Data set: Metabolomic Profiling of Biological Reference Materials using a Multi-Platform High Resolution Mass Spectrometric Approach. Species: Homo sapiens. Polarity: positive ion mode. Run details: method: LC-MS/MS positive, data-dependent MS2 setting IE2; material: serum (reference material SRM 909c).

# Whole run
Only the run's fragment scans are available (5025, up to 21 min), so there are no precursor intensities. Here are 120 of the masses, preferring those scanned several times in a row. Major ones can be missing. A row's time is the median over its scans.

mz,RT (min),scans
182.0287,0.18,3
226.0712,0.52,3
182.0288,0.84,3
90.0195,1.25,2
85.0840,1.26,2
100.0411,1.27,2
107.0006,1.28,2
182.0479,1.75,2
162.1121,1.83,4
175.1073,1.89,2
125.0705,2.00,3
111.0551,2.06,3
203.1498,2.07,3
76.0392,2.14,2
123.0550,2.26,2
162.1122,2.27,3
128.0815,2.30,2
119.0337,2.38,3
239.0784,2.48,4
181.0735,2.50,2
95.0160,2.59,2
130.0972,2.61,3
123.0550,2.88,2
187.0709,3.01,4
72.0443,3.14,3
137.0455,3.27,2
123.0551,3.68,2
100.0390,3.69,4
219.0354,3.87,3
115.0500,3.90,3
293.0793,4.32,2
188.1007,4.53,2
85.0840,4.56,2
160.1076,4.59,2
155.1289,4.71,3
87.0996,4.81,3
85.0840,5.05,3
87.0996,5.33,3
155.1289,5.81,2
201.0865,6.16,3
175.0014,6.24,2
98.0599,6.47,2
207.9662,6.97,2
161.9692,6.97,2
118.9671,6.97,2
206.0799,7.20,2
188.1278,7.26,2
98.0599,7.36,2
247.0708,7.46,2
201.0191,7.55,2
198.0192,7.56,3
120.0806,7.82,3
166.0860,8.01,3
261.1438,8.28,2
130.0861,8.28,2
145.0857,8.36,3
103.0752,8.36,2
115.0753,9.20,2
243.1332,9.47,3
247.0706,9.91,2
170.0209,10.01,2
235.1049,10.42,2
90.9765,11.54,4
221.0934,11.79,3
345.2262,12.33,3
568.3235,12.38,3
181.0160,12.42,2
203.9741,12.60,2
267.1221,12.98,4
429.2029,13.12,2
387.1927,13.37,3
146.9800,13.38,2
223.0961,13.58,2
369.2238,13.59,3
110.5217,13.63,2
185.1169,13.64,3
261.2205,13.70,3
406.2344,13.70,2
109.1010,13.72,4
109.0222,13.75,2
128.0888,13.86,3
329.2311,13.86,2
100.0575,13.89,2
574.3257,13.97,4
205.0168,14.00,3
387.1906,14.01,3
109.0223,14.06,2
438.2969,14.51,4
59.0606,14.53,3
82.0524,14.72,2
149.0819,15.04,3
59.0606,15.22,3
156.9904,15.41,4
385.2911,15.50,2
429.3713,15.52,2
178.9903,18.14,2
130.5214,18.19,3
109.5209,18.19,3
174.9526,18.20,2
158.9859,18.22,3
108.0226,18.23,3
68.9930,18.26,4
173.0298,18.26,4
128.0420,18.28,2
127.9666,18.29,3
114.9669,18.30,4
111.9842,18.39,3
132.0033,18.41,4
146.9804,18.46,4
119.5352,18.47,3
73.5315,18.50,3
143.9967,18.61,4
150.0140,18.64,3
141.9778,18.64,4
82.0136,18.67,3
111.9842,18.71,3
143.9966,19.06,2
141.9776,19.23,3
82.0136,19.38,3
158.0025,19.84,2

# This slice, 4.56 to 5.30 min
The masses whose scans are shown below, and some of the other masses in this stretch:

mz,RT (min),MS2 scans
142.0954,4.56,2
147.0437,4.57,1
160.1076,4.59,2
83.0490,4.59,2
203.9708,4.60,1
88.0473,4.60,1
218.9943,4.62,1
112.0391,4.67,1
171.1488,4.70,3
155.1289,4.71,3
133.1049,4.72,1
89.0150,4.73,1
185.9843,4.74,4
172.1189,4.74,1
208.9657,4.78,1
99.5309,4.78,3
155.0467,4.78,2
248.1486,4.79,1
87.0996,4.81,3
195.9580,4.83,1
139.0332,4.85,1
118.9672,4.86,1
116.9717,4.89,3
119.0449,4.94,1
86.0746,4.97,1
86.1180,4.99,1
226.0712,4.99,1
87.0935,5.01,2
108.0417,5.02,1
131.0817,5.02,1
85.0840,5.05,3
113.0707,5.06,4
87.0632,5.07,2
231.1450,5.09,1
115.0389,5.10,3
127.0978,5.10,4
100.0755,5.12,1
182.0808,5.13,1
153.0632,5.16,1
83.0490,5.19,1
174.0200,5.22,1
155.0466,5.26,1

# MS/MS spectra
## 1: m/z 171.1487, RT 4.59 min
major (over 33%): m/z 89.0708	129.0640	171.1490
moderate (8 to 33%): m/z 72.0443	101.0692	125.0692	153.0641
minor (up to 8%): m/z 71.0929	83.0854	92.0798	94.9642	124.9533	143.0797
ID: Ion C9H19N2O+, likely [M+H]+ of C9H18N2O; structure open.

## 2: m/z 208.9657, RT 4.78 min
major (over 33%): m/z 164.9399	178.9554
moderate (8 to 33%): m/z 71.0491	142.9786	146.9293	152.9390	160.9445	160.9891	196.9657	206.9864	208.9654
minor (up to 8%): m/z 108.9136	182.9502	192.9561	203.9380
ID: Reads as inorganic or metal-containing ion. Confidence 0.65.

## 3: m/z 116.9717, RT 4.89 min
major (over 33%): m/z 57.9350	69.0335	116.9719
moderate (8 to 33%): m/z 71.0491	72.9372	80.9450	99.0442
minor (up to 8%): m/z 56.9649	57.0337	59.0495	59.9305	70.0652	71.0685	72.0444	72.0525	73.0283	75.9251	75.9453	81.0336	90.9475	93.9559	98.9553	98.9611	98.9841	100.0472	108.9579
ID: Reads as inorganic or metal-containing ion. Confidence 0.80.

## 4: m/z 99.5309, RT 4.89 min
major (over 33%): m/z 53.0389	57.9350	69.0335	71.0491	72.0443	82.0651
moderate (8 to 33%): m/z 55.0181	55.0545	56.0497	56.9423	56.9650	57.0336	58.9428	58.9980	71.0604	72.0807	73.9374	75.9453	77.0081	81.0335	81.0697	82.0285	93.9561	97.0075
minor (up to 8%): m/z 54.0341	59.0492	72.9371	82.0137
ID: Unassigned.

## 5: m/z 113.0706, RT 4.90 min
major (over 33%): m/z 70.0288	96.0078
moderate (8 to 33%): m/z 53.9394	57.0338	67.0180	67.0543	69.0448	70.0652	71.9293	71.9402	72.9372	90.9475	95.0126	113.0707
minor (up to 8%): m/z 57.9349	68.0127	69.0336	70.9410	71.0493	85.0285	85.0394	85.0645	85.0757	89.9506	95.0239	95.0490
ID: Composition C5H9N2O+; not identified further.

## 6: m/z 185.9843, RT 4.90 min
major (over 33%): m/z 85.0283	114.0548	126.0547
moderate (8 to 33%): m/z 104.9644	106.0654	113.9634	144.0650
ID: No annotation.

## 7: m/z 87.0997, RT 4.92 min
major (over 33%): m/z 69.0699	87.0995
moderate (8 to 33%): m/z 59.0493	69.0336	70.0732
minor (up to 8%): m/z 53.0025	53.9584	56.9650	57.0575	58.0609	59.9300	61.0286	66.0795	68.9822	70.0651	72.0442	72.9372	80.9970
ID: Composition C5H12N+; not identified further. The selected precursor is its M+1 isotope peak. Confidence 0.95.

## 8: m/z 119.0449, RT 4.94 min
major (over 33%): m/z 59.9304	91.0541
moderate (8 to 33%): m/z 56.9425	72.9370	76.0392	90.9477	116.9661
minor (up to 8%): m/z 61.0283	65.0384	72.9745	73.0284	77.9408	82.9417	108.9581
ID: Ion C3H7N2O3+, likely [M+H]+ of C3H6N2O3; structure open. Some main peaks are unassigned, so the spectrum may be mixed.

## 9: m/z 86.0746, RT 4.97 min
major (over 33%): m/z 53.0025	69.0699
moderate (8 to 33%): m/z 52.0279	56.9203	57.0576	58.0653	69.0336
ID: Fragments with one fitting formula: 69.0699 C5H9+.

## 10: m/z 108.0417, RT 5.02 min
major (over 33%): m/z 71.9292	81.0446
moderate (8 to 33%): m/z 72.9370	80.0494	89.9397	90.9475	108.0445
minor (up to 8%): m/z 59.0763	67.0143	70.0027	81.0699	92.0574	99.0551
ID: Composition C4H7NNaO+; not identified further. This ion alone may not settle the call. Some main peaks are unassigned, so the spectrum may be mixed.

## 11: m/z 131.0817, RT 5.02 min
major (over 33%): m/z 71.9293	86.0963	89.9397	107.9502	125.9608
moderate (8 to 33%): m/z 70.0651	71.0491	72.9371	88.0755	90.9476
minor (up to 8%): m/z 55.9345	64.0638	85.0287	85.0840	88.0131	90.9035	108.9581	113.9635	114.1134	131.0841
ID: Tentative composition C5H11N2O2+. This ion alone may not settle the call. Some main peaks are unassigned, so the spectrum may be mixed.

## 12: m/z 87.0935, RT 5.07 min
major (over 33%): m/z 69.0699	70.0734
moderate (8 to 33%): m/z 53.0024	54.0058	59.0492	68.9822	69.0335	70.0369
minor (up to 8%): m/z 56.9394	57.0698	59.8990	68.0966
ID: Fragments with one fitting formula: 57.0698 C4H9+.

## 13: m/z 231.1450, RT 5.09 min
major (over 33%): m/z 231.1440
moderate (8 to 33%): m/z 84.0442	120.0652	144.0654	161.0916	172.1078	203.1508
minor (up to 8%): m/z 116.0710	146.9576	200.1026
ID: Ion C9H19N4O3+, likely [M+H]+ of C9H18N4O3; structure open. Confidence 0.88. Class: Carboxylic acids and derivatives.
Ranked candidates for C9H18N4O3 [M+H]+:
16% CN=C(NC)NCCCC(NC=O)C(=O)O (in silico)
84% something else
Peak assignments:
m/z 84.0442 C4H6NO+ loss of C5H13N3O2
m/z 116.0710 C5H10NO2+ loss of C4H9N3O
m/z 120.0652 C4H10NO3+ loss of C5H9N3
m/z 144.0654 C6H10NO3+ loss of C3H9N3
m/z 161.0916 C6H13N2O3+ loss of C3H6N2
m/z 172.1078 C7H14N3O2+ loss of C2H5NO
m/z 200.1026 C8H14N3O3+ loss of CH5N
m/z 203.1508 C8H19N4O2+ loss of CO
m/z 231.1440 precursor

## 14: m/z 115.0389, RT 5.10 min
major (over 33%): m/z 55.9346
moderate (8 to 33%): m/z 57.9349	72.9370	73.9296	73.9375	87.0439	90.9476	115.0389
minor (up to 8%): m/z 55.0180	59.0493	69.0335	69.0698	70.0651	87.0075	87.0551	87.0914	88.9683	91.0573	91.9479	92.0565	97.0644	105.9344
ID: Composition C5H7O3+; not identified further. This scan alone may not settle the call. Some main peaks are unassigned, so the spectrum may be mixed.

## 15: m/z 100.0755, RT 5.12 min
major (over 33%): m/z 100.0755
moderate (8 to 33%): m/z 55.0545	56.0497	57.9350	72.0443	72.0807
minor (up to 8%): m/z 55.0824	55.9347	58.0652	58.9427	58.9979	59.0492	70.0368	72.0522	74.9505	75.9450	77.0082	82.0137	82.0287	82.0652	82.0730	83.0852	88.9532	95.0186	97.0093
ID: Composition C5H10NO+; not identified further.

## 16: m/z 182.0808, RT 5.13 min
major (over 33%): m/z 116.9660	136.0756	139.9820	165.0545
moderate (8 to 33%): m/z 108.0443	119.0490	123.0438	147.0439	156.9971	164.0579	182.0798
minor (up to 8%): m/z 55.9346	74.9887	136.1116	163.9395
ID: Neutral losses: NH3 to 165.0545, H2O + NH3 to 147.0439, CH2O2 to 136.0756. Fragments with one fitting formula: 136.0756 C8H10NO+, 123.0438 C7H7O2+, 108.0443 C6H6NO+. Often a marker: 136.0756 (tyrosine immonium); isomers are possible.

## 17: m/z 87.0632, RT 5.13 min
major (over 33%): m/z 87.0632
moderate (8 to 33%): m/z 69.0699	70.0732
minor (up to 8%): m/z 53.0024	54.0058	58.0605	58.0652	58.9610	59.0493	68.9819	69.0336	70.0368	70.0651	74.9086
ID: Composition C4H8NO+; not identified further. The selected precursor is its M+1 isotope peak.

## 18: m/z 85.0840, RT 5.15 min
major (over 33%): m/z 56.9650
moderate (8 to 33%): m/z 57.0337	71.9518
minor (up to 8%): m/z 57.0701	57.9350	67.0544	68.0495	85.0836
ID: Composition C5H10N+; not identified further. The selected precursor is its M+1 isotope peak.

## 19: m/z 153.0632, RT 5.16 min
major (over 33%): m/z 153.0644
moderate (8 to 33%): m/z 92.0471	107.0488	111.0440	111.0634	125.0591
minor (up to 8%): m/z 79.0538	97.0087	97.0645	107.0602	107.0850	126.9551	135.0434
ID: Not annotated.

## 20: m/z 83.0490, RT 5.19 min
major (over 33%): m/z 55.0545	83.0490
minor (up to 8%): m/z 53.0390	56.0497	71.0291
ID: Ion C5H7O+, likely [M+H]+ of C5H6O; structure open. Confidence 0.87.
Peak assignments:
m/z 53.0390 C4H5+ loss of CH2O
m/z 55.0545 C4H7+ loss of CO
m/z 83.0490 precursor

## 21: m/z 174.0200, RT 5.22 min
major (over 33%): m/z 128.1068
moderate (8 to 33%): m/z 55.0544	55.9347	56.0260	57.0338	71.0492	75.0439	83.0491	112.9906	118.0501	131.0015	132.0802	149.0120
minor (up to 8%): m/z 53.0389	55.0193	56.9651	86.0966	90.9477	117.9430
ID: Fragments with one fitting formula: 83.0491 C5H7O+, 75.0439 C3H7O2+.

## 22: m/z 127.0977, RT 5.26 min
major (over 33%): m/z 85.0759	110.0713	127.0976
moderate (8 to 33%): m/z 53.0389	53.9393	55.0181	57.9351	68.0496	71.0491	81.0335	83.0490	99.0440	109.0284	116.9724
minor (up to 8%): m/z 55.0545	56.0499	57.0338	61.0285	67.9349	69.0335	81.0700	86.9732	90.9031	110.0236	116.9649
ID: Ion C5H11N4+, likely [M+H]+ of C5H10N4; structure open.

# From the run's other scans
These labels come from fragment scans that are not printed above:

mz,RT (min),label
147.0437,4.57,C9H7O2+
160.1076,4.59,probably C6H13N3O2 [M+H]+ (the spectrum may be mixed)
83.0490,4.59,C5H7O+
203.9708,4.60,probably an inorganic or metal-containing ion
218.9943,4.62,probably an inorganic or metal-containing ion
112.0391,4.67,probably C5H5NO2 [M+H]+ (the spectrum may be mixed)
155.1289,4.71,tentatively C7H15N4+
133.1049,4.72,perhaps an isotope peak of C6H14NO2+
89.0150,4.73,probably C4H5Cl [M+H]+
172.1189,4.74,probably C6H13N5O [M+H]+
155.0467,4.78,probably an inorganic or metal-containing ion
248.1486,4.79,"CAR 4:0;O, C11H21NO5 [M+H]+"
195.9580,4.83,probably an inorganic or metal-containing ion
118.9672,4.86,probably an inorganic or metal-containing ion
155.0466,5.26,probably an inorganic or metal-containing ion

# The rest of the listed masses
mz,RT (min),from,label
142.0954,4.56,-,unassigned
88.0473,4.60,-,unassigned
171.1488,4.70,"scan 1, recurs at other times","probably C9H18N2O [M+H]+ (perhaps background, or a peak's tail)"
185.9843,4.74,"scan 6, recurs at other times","unassigned (perhaps background, or a peak's tail)"
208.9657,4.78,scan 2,probably an inorganic or metal-containing ion
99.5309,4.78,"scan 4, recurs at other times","unassigned (perhaps background, or a peak's tail)"
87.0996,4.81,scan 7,perhaps an isotope peak of C5H12N+
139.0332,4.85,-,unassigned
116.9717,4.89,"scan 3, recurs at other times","probably an inorganic or metal-containing ion (perhaps background, or a peak's tail)"
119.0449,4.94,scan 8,probably C3H6N2O3 [M+H]+ (the spectrum may be mixed)
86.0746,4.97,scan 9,unassigned
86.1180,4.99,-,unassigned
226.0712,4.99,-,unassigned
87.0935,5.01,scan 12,unassigned
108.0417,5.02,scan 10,probably C4H7NNaO+ (the spectrum may be mixed)
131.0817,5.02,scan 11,tentatively C5H11N2O2+ (the spectrum may be mixed)
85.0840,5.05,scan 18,perhaps an isotope peak of C5H10N+
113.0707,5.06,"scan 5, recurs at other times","probably C5H9N2O+ (perhaps background, or a peak's tail)"
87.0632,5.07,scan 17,perhaps an isotope peak of C4H8NO+
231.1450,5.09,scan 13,probably C9H18N4O3 [M+H]+
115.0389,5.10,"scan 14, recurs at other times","probably C5H7O3+ (the spectrum may be mixed) (perhaps background, or a peak's tail)"
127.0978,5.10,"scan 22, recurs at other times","probably C5H10N4 [M+H]+ (perhaps background, or a peak's tail)"
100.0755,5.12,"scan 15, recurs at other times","probably C5H10NO+ (perhaps background, or a peak's tail)"
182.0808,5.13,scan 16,unassigned
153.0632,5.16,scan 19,unassigned
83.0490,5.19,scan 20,probably C5H6O [M+H]+
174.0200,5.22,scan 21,unassigned